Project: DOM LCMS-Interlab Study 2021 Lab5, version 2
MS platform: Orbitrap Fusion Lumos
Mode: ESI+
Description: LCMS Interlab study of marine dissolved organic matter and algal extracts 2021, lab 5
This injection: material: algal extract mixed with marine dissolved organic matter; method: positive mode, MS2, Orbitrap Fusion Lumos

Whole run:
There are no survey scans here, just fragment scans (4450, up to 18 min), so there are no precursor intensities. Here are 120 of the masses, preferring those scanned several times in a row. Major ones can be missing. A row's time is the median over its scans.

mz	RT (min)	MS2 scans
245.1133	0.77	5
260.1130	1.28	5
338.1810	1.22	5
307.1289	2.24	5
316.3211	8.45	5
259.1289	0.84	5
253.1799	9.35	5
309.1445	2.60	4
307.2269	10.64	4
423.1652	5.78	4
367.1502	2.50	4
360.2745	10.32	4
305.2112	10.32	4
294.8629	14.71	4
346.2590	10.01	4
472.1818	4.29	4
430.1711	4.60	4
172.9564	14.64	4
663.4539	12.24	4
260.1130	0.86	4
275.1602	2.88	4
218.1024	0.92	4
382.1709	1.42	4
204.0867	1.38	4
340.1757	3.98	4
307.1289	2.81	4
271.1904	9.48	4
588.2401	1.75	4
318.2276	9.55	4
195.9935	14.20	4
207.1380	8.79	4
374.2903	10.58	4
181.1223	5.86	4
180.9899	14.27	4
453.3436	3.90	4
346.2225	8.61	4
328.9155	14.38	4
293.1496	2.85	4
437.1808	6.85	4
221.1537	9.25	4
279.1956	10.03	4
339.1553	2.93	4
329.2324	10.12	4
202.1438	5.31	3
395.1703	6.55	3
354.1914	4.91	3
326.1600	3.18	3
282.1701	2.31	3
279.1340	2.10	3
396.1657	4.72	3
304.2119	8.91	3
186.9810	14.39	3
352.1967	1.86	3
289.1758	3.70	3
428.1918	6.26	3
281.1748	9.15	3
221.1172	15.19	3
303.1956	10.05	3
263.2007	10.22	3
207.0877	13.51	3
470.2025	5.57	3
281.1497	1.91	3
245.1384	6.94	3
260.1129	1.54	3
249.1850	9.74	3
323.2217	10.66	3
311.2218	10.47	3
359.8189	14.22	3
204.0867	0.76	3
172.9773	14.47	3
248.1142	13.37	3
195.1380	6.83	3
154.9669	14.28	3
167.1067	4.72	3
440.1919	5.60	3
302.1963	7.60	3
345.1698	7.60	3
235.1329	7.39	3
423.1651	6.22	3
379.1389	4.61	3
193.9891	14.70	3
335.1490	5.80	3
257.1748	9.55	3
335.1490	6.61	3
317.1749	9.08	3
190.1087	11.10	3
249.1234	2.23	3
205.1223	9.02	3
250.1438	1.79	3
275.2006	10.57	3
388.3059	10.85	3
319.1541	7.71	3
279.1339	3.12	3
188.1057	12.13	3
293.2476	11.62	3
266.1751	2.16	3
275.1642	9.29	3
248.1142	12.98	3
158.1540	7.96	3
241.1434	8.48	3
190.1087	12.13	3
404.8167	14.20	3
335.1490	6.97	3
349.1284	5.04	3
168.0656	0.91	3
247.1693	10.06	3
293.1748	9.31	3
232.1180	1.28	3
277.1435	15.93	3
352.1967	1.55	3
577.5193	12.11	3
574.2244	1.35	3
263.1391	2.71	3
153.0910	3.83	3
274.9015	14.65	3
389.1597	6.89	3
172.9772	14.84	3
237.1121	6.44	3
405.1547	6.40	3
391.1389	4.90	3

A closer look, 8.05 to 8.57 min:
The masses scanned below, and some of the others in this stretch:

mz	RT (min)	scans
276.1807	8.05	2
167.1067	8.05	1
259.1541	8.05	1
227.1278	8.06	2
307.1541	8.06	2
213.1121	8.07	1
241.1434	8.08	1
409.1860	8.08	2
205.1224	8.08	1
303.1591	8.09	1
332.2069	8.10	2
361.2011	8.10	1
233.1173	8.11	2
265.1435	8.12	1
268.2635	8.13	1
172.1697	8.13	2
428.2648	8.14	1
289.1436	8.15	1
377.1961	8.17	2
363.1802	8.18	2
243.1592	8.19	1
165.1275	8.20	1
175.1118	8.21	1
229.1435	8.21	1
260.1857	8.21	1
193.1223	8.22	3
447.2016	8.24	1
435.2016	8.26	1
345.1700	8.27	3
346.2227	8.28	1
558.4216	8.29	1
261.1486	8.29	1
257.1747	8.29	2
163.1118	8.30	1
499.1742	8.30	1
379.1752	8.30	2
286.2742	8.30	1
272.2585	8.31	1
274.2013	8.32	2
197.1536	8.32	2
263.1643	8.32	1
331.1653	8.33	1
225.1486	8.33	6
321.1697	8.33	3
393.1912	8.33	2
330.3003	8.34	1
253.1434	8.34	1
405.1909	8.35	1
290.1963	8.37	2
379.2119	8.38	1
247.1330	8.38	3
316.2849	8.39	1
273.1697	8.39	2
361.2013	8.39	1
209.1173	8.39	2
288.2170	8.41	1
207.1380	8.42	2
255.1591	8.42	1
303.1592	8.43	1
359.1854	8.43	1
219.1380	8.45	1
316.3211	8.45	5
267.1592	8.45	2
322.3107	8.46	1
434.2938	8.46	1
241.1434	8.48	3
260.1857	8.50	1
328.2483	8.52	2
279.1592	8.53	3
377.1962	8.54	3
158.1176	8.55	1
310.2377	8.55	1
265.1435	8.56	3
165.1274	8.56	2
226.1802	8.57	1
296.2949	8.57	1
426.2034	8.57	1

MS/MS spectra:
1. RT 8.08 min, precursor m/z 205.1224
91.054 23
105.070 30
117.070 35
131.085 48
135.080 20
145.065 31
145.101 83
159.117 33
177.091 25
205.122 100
The ion is C13H17O2+.
Peaks:
91.054 = C7H7+
105.070 = C8H9+
117.070 = C9H9+ (C4H8O2 lost)
131.085 = C10H11+ (C3H6O2 lost)
135.080 = C9H11O+ (C4H6O lost)
145.065 = C10H9O+ (C3H8O lost)
145.101 = C11H13+ (C2H4O2 lost)
159.117 = C12H15+ (CH2O2 lost)
177.091 = C11H13O2+ (C2H4 lost)
205.122 = C13H17O2+ precursor

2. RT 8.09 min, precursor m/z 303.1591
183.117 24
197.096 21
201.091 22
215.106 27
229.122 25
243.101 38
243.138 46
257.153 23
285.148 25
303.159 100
The ion is C18H23O4+.
Peaks:
183.117 = C14H15+
197.096 = C14H13O+
201.091 = C13H13O2+
215.106 = C14H15O2+ (C4H8O2 lost)
229.122 = C15H17O2+ (C3H6O2 lost)
243.101 = C15H15O3+ (C3H8O lost)
243.138 = C16H19O2+ (C2H4O2 lost)
257.153 = C17H21O2+ (CH2O2 lost)
285.148 = C18H21O3+ (H2O lost)
303.159 = C18H23O4+ precursor

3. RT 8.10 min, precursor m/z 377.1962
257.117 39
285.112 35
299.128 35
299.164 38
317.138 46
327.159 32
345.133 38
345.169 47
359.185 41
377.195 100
C21H29O6+; most likely C21H28O6 as [M+H]+. No structure assigned.
Peaks:
257.117 = C16H17O3+
299.128 = C18H19O4+
299.164 = C19H23O3+ (C2H6O3 lost)
317.138 = C18H21O5+ (C3H8O lost)
327.159 = C20H23O4+
345.169 = C20H25O5+ (CH4O lost)
359.185 = C21H27O5+ (H2O lost)
377.195 = C21H29O6+ precursor

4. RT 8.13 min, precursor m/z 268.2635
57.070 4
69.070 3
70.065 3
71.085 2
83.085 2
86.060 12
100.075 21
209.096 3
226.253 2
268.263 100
The ion is C17H34NO+.
Peaks:
57.070 = C4H9+
69.070 = C5H9+
70.065 = C4H8N+
71.085 = C5H11+
83.085 = C6H11+
86.060 = C4H8NO+
100.075 = C5H10NO+
226.253 = C15H32N+ (C2H2O lost)
268.263 = C17H34NO+ precursor

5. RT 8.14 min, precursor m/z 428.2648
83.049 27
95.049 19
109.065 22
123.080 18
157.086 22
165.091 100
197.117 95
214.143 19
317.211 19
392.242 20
C22H38NO7+; most likely C22H37NO7 as [M+H]+. No structure assigned.
Peaks:
83.049 = C5H7O+
95.049 = C6H7O+
109.065 = C7H9O+
123.080 = C8H11O+
157.086 = C8H13O3+
165.091 = C10H13O2+
197.117 = C11H17O3+
214.143 = C11H20NO3+
317.211 = C20H29O3+
392.242 = C22H34NO5+ (2 H2O lost)

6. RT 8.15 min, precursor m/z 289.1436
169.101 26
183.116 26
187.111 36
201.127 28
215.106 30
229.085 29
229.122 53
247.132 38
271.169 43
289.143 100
The ion is C17H21O4+.
Peaks:
169.101 = C13H13+
183.116 = C14H15+
187.111 = C13H15O+
201.127 = C14H17O+ (C3H4O3 lost)
215.106 = C14H15O2+ (C3H6O2 lost)
229.085 = C14H13O3+ (C3H8O lost)
229.122 = C15H17O2+ (C2H4O2 lost)
247.132 = C15H19O3+ (C2H2O lost)
289.143 = C17H21O4+ precursor

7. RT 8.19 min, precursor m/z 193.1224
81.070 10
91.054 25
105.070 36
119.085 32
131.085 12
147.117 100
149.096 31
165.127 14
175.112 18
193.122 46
The ion is C12H17O2+.
Peaks:
81.070 = C6H9+
91.054 = C7H7+
105.070 = C8H9+ (C4H8O2 lost)
119.085 = C9H11+ (C3H6O2 lost)
131.085 = C10H11+ (C2H6O2 lost)
147.117 = C11H15+ (CH2O2 lost)
149.096 = C10H13O+ (C2H4O lost)
165.127 = C11H17O+ (CO lost)
175.112 = C12H15O+ (H2O lost)
193.122 = C12H17O2+ precursor

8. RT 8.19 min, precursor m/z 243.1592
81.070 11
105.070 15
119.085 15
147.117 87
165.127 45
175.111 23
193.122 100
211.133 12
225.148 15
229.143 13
The ion is C13H23O4+.
Peaks:
81.070 = C6H9+
105.070 = C8H9+
119.085 = C9H11+
147.117 = C11H15+
165.127 = C11H17O+ (C2H6O3 lost)
175.111 = C12H15O+
193.122 = C12H17O2+
211.133 = C12H19O3+ (CH4O lost)
225.148 = C13H21O3+ (H2O lost)
229.143 = C12H21O4+ (CH2 lost)

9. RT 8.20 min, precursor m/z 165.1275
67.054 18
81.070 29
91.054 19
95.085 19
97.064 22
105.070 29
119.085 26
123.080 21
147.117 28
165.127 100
The ion is C11H17O+. Class: Organooxygen compounds.
Peaks:
67.054 = C5H7+ (C6H10O lost)
81.070 = C6H9+ (C5H8O lost)
91.054 = C7H7+ (C4H10O lost)
95.085 = C7H11+ (C4H6O lost)
97.064 = C6H9O+ (C5H8 lost)
105.070 = C8H9+ (C3H8O lost)
119.085 = C9H11+ (C2H6O lost)
123.080 = C8H11O+ (C3H6 lost)
147.117 = C11H15+ (H2O lost)
165.127 = C11H17O+ precursor

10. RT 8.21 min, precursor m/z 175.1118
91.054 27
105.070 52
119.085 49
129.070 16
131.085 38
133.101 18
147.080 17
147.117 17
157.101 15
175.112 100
The ion is C12H15O+.
Peaks:
91.054 = C7H7+ (C5H8O lost)
105.070 = C8H9+ (C4H6O lost)
119.085 = C9H11+ (C3H4O lost)
129.070 = C10H9+ (C2H6O lost)
131.085 = C10H11+ (C2H4O lost)
133.101 = C10H13+ (C2H2O lost)
147.080 = C10H11O+ (C2H4 lost)
147.117 = C11H15+ (CO lost)
157.101 = C12H13+ (H2O lost)
175.112 = C12H15O+ precursor

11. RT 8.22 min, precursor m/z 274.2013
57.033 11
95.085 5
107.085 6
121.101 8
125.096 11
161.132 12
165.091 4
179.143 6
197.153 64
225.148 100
C14H28NO4+; most likely C14H24O4 as [M+NH4]+. No structure assigned.
Peaks:
57.033 = C3H5O+
95.085 = C7H11+
107.085 = C8H11+
121.101 = C9H13+
125.096 = C8H13O+
161.132 = C12H17+
179.143 = C12H19O+
197.153 = C12H21O2+ (C2H7NO2 lost)
225.148 = C13H21O3+

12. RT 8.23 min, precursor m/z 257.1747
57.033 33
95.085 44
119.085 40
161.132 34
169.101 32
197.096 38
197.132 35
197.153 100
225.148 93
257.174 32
Appears at about the same time as scan 11, and together they fit one molecule, C14H24O4, as [M+NH4]+ there and [M+H]+ here. The ion is then C14H25O4+.
Peaks:
57.033 = C3H5O+
95.085 = C7H11+
119.085 = C9H11+
161.132 = C12H17+
169.101 = C13H13+
197.153 = C12H21O2+ (C2H4O2 lost)
225.148 = C13H21O3+ (CH4O lost)
257.174 = C14H25O4+ precursor

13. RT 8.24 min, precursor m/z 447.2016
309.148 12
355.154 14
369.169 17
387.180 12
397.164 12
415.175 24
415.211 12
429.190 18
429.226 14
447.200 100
C24H31O8+; most likely C24H30O8 as [M+H]+. No structure assigned.
Peaks:
309.148 = C20H21O3+
355.154 = C21H23O5+ (C3H8O3 lost)
369.169 = C22H25O5+ (C2H6O3 lost)
387.180 = C22H27O6+ (C2H4O2 lost)
397.164 = C23H25O6+
415.175 = C23H27O7+ (CH4O lost)
429.190 = C24H29O7+ (H2O lost)
447.200 = C24H31O8+ precursor
Ranked candidates for C24H30O8 [M+H]+:
0.17 COC(=O)C1C(O)C2=CC(=O)CCC2(C)C23OC2CC2(C)C(CCC24CC(O)C(=O)O4)C13
0.83 not listed

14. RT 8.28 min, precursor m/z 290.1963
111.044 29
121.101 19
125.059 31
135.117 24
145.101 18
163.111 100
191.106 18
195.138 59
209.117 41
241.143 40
The ion is C14H28NO5+.
Peaks:
111.044 = C6H7O2+
121.101 = C9H13+
125.059 = C7H9O2+
135.117 = C10H15+
145.101 = C11H13+
163.111 = C11H15O+
191.106 = C12H15O2+
195.138 = C12H19O2+
209.117 = C12H17O3+
241.143 = C13H21O4+

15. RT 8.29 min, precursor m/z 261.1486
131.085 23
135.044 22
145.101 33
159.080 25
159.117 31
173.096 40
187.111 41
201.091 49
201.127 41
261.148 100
The ion is C16H21O3+.
Peaks:
131.085 = C10H11+
135.044 = C8H7O2+
145.101 = C11H13+
159.080 = C11H11O+
159.117 = C12H15+
173.096 = C12H13O+ (C4H8O2 lost)
187.111 = C13H15O+ (C3H6O2 lost)
201.091 = C13H13O2+ (C3H8O lost)
201.127 = C14H17O+ (C2H4O2 lost)
261.148 = C16H21O3+ precursor

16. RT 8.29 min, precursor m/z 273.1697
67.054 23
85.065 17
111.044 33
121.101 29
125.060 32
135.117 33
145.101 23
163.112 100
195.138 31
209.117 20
C14H25O5+; most likely C14H24O5 as [M+H]+. No structure assigned.
Peaks:
67.054 = C5H7+
85.065 = C5H9O+
111.044 = C6H7O2+
121.101 = C9H13+
125.060 = C7H9O2+
135.117 = C10H15+
145.101 = C11H13+
163.112 = C11H15O+
195.138 = C12H19O2+ (C2H6O3 lost)
209.117 = C12H17O3+

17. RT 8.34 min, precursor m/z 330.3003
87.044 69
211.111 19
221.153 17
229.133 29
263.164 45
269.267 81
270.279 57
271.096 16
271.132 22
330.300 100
C19H40NO3+; most likely C19H39NO3 as [M+H]+. No structure assigned. Much of the strong signal is not assigned to this ion.

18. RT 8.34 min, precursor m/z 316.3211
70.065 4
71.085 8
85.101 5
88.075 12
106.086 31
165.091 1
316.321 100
The ion is C19H42NO2+.
Peaks:
71.085 = C5H11+
85.101 = C6H13+
316.321 = C19H42NO2+ precursor

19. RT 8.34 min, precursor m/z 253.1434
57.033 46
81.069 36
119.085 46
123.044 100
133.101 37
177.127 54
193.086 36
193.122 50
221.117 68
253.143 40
The ion is C14H21O4+.
Peaks:
57.033 = C3H5O+
81.069 = C6H9+
119.085 = C9H11+
123.044 = C7H7O2+
133.101 = C10H13+
177.127 = C12H17O+ (C2H4O3 lost)
193.086 = C11H13O3+ (C3H8O lost)
193.122 = C12H17O2+ (C2H4O2 lost)
221.117 = C13H17O3+ (CH4O lost)
253.143 = C14H21O4+ precursor

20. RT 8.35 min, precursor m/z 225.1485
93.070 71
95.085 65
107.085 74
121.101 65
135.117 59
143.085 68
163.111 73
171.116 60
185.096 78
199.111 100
C13H21O3+; most likely C13H20O3 as [M+H]+. No structure assigned.
Peaks:
93.070 = C7H9+
95.085 = C7H11+
107.085 = C8H11+
121.101 = C9H13+
135.117 = C10H15+ (C3H6O3 lost)
143.085 = C11H11+
163.111 = C11H15O+ (C2H6O2 lost)
171.116 = C13H15+ (3 H2O lost)

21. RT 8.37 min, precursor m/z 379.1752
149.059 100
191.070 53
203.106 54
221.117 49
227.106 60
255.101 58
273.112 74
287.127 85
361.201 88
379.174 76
The ion is C20H27O7+.
Peaks:
149.059 = C9H9O2+
191.070 = C11H11O3+
203.106 = C13H15O2+
221.117 = C13H17O3+
227.106 = C15H15O2+
273.112 = C16H17O4+
287.127 = C17H19O4+ (C3H8O3 lost)
379.174 = C20H27O7+ precursor

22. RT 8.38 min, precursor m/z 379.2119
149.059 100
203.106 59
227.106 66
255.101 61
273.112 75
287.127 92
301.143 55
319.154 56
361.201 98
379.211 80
C21H31O6+; most likely C21H30O6 as [M+H]+. No structure assigned.
Peaks:
149.059 = C9H9O2+
203.106 = C13H15O2+
301.143 = C18H21O4+
319.154 = C18H23O5+ (C3H8O lost)
361.201 = C21H29O5+ (H2O lost)
379.211 = C21H31O6+ precursor

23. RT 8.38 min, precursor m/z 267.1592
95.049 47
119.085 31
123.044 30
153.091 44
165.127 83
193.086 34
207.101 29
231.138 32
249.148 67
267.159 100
The ion is C15H23O4+.
Peaks:
95.049 = C6H7O+
119.085 = C9H11+
123.044 = C7H7O2+
153.091 = C9H13O2+
165.127 = C11H17O+
193.086 = C11H13O3+ (C4H10O lost)
207.101 = C12H15O3+ (C3H8O lost)
231.138 = C15H19O2+ (2 H2O lost)
249.148 = C15H21O3+ (H2O lost)
267.159 = C15H23O4+ precursor

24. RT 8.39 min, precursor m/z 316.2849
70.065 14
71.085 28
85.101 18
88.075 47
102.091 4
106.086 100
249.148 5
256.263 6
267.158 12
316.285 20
The ion is C18H38NO3+.
Peaks:
70.065 = C4H8N+
71.085 = C5H11+
85.101 = C6H13+
88.075 = C4H10NO+
102.091 = C5H12NO+
106.086 = C4H12NO2+
256.263 = C16H34NO+ (C2H4O2 lost)
316.285 = C18H38NO3+ precursor
Ranked candidates for C18H37NO3 [M+H]+:
0.25 N,N-bis(2-hydroxyethyl)tetradecanamide, CCCCCCCCCCCCCC(=O)N(CCO)CCO
0.75 not listed

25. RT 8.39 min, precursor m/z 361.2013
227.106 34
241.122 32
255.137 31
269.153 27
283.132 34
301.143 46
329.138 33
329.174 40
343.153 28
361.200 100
Elutes with scan 22, and together they fit one molecule, C21H30O6, as [M+H]+ there and [M+H-H2O]+ here. The ion is then C21H29O5+.
Peaks:
227.106 = C15H15O2+
241.122 = C16H17O2+
255.137 = C17H19O2+
269.153 = C18H21O2+ (C3H8O3 lost)
283.132 = C18H19O3+
301.143 = C18H21O4+ (C3H8O lost)
329.174 = C20H25O4+ (CH4O lost)
361.200 = C21H29O5+ precursor

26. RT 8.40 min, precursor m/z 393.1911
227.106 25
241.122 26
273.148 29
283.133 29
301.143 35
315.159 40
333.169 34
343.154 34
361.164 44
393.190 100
C21H29O7+; most likely C21H28O7 as [M+H]+. No structure assigned.
Peaks:
227.106 = C15H15O2+
241.122 = C16H17O2+
273.148 = C17H21O3+
283.133 = C18H19O3+
301.143 = C18H21O4+ (C3H8O3 lost)
315.159 = C19H23O4+ (C2H6O3 lost)
333.169 = C19H25O5+ (C2H4O2 lost)
343.154 = C20H23O5+
361.164 = C20H25O6+ (CH4O lost)
393.190 = C21H29O7+ precursor

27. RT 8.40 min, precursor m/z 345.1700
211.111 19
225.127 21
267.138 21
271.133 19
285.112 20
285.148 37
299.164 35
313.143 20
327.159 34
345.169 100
The ion is C20H25O5+.
Peaks:
211.111 = C15H15O+
225.127 = C16H17O+
267.138 = C18H19O2+ (C2H6O3 lost)
271.133 = C17H19O3+ (C3H6O2 lost)
285.112 = C17H17O4+ (C3H8O lost)
285.148 = C18H21O3+ (C2H4O2 lost)
299.164 = C19H23O3+ (CH2O2 lost)
313.143 = C19H21O4+ (CH4O lost)
327.159 = C20H23O4+ (H2O lost)
345.169 = C20H25O5+ precursor

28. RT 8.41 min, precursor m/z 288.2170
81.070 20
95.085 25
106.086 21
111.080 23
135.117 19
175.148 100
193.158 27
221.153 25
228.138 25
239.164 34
The ion is C15H30NO4+.
Peaks:
81.070 = C6H9+
95.085 = C7H11+
111.080 = C7H11O+
135.117 = C10H15+
175.148 = C13H19+
193.158 = C13H21O+
221.153 = C14H21O2+
239.164 = C14H23O3+

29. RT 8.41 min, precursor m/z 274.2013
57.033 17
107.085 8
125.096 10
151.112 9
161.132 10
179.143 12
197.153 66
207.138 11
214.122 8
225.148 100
C14H28NO4+; most likely C14H24O4 as [M+NH4]+. No structure assigned.
Peaks:
57.033 = C3H5O+
107.085 = C8H11+
125.096 = C8H13O+
161.132 = C12H17+
179.143 = C12H19O+
197.153 = C12H21O2+ (C2H7NO2 lost)
207.138 = C13H19O2+
225.148 = C13H21O3+

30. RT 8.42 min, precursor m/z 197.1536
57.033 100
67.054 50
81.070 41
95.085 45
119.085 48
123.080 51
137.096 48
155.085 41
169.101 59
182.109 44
The ion is C12H21O2+.
Peaks:
57.033 = C3H5O+
67.054 = C5H7+
81.070 = C6H9+
95.085 = C7H11+
119.085 = C9H11+
123.080 = C8H11O+ (C4H10O lost)
137.096 = C9H13O+ (C3H8O lost)

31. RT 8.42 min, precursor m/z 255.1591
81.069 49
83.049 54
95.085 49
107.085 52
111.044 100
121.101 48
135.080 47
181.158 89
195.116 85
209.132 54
The ion is C14H23O4+.
Peaks:
81.069 = C6H9+
83.049 = C5H7O+
95.085 = C7H11+
107.085 = C8H11+
111.044 = C6H7O2+
121.101 = C9H13+
135.080 = C9H11O+
181.158 = C12H21O+ (C2H2O3 lost)

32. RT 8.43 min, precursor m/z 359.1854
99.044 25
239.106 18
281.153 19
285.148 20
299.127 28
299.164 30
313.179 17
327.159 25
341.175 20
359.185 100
The ion is C21H27O5+.
Peaks:
99.044 = C5H7O2+
239.106 = C16H15O2+
281.153 = C19H21O2+ (C2H6O3 lost)
285.148 = C18H21O3+ (C3H6O2 lost)
299.127 = C18H19O4+ (C3H8O lost)
299.164 = C19H23O3+ (C2H4O2 lost)
313.179 = C20H25O3+ (CH2O2 lost)
327.159 = C20H23O4+ (CH4O lost)
341.175 = C21H25O4+ (H2O lost)
359.185 = C21H27O5+ precursor

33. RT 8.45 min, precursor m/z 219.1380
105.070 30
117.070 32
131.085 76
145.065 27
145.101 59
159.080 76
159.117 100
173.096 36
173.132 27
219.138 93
The ion is C14H19O2+.
Peaks:
105.070 = C8H9+
117.070 = C9H9+
131.085 = C10H11+ (C4H8O2 lost)
145.065 = C10H9O+ (C4H10O lost)
145.101 = C11H13+ (C3H6O2 lost)
159.080 = C11H11O+ (C3H8O lost)
159.117 = C12H15+ (C2H4O2 lost)
173.096 = C12H13O+ (C2H6O lost)
173.132 = C13H17+ (CH2O2 lost)
219.138 = C14H19O2+ precursor

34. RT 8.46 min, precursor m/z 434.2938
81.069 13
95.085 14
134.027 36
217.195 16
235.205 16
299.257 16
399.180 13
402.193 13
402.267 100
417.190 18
C22H44NO5S+; most likely C22H43NO5S as [M+H]+. No structure assigned. Class: Carboxylic acids and derivatives.
Peaks:
81.069 = C6H9+
95.085 = C7H11+
134.027 = C4H8NO2S+
217.195 = C16H25+
235.205 = C16H27O+
299.257 = C18H35O3+
402.267 = C21H40NO4S+ (CH4O lost)

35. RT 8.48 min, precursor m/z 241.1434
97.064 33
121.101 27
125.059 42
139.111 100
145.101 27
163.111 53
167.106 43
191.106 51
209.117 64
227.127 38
The ion is C13H21O4+.
Peaks:
97.064 = C6H9O+
121.101 = C9H13+
125.059 = C7H9O2+
139.111 = C9H15O+
145.101 = C11H13+
163.111 = C11H15O+ (C2H6O3 lost)
167.106 = C10H15O2+ (C3H6O2 lost)
191.106 = C12H15O2+
209.117 = C12H17O3+ (CH4O lost)
227.127 = C12H19O4+ (CH2 lost)

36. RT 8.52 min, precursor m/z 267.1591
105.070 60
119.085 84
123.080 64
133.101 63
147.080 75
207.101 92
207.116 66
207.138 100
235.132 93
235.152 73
The ion is C15H23O4+.
Peaks:
105.070 = C8H9+
119.085 = C9H11+
123.080 = C8H11O+
133.101 = C10H13+
147.080 = C10H11O+
207.101 = C12H15O3+ (C3H8O lost)
207.138 = C13H19O2+ (C2H4O2 lost)
235.132 = C14H19O3+ (CH4O lost)

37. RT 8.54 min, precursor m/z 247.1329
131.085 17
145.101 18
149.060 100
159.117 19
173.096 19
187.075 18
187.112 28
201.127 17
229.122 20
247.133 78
The ion is C15H19O3+.
Peaks:
131.085 = C10H11+
145.101 = C11H13+
149.060 = C9H9O2+ (C6H10O lost)
159.117 = C12H15+ (C3H4O3 lost)
173.096 = C12H13O+ (C3H6O2 lost)
187.075 = C12H11O2+ (C3H8O lost)
187.112 = C13H15O+ (C2H4O2 lost)
201.127 = C14H17O+ (CH2O2 lost)
229.122 = C15H17O2+ (H2O lost)
247.133 = C15H19O3+ precursor

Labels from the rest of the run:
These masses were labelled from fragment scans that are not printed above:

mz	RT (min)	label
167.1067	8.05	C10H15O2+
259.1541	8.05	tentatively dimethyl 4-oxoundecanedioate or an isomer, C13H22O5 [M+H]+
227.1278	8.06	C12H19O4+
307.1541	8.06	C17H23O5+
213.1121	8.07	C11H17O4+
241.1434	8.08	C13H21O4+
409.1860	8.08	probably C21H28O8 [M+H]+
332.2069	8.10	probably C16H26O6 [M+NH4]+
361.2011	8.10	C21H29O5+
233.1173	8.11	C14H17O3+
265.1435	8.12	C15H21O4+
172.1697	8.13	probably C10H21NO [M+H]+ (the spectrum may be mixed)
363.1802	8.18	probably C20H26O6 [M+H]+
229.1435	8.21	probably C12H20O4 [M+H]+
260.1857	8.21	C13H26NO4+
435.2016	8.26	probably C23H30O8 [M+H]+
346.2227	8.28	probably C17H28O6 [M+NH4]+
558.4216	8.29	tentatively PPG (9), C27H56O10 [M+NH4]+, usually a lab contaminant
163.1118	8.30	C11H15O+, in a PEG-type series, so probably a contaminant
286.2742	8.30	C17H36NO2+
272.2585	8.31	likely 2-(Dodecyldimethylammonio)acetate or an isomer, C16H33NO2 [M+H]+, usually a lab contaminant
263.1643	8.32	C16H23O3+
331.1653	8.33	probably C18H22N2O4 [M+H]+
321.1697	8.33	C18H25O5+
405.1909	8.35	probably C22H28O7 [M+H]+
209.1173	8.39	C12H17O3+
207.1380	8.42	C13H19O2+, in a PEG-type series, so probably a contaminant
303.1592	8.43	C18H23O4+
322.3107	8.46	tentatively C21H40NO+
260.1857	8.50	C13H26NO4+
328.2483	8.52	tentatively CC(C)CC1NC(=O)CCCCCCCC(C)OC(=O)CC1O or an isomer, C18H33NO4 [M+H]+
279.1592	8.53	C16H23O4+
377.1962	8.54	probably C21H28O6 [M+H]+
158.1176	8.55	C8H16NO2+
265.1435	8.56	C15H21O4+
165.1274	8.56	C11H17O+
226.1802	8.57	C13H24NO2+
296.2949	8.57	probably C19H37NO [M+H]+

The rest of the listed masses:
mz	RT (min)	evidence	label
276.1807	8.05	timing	probably [M+NH4]+ of the molecule that gives 259.1541 (tentatively dimethyl 4-oxoundecanedioate or an isomer)
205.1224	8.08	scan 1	C13H17O2+
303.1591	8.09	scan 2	C18H23O4+
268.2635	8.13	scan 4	C17H34NO+
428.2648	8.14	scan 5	probably C22H37NO7 [M+H]+
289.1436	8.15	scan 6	C17H21O4+
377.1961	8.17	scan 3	probably C21H28O6 [M+H]+
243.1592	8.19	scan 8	C13H23O4+
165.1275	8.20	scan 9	C11H17O+
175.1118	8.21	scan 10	C12H15O+
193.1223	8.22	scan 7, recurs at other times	C12H17O2+ (perhaps background, or a peak's tail)
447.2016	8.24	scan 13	probably C24H30O8 [M+H]+
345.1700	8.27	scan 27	C20H25O5+
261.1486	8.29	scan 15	C16H21O3+
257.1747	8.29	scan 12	probably C14H24O4 [M+H]+
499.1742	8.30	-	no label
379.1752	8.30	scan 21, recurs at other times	C20H27O7+ (perhaps background, or a peak's tail)
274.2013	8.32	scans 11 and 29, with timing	probably [M+NH4]+ of the molecule that gives 257.1747 (C14H24O4)
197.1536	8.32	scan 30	C12H21O2+
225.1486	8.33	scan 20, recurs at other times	probably C13H20O3 [M+H]+ (perhaps background, or a peak's tail)
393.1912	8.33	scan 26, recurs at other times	probably C21H28O7 [M+H]+ (perhaps background, or a peak's tail)
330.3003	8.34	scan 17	probably C19H39NO3 [M+H]+ (the spectrum may be mixed)
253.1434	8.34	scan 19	C14H21O4+
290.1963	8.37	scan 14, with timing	probably [M+NH4]+ of the molecule that gives 273.1697 (C14H24O5)
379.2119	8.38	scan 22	probably C21H30O6 [M+H]+
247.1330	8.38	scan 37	C15H19O3+
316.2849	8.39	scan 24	C18H38NO3+
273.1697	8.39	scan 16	probably C14H24O5 [M+H]+
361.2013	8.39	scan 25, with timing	probably [M+H-H2O]+ of the molecule that gives 379.2119 (C21H30O6)
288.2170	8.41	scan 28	C15H30NO4+
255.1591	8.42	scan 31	C14H23O4+
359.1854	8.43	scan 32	C21H27O5+
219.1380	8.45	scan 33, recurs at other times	C14H19O2+ (perhaps background, or a peak's tail)
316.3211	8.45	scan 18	C19H42NO2+
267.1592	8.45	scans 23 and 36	C15H23O4+
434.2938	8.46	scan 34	probably C22H43NO5S [M+H]+
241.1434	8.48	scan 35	C13H21O4+
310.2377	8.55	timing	probably [M+H-H2O]+ of the molecule that gives 328.2483 (tentatively CC(C)CC1NC(=O)CCCCCCCC(C)OC(=O)CC1O or an isomer)
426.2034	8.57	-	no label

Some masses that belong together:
- At 8.05 min, 2 masses probably come from one molecule, tentatively dimethyl 4-oxoundecanedioate or an isomer (C13H22O5): 259.1541 [M+H]+ and 276.1807 [M+NH4]+.
- At 8.29 min, 2 masses probably come from one molecule, C14H24O4: 257.1747 [M+H]+ and 274.2013 [M+NH4]+.
- At 8.38 min, 2 masses probably come from one molecule, C21H30O6: 379.2119 [M+H]+ and 361.2013 [M+H-H2O]+.
- At 8.39 min, 2 masses probably come from one molecule, C14H24O5: 273.1697 [M+H]+ and 290.1963 [M+NH4]+.
- At 8.52 min, 2 masses probably come from one molecule, tentatively CC(C)CC1NC(=O)CCCCCCCC(C)OC(=O)CC1O or an isomer (C18H33NO4): 328.2483 [M+H]+ and 310.2377 [M+H-H2O]+.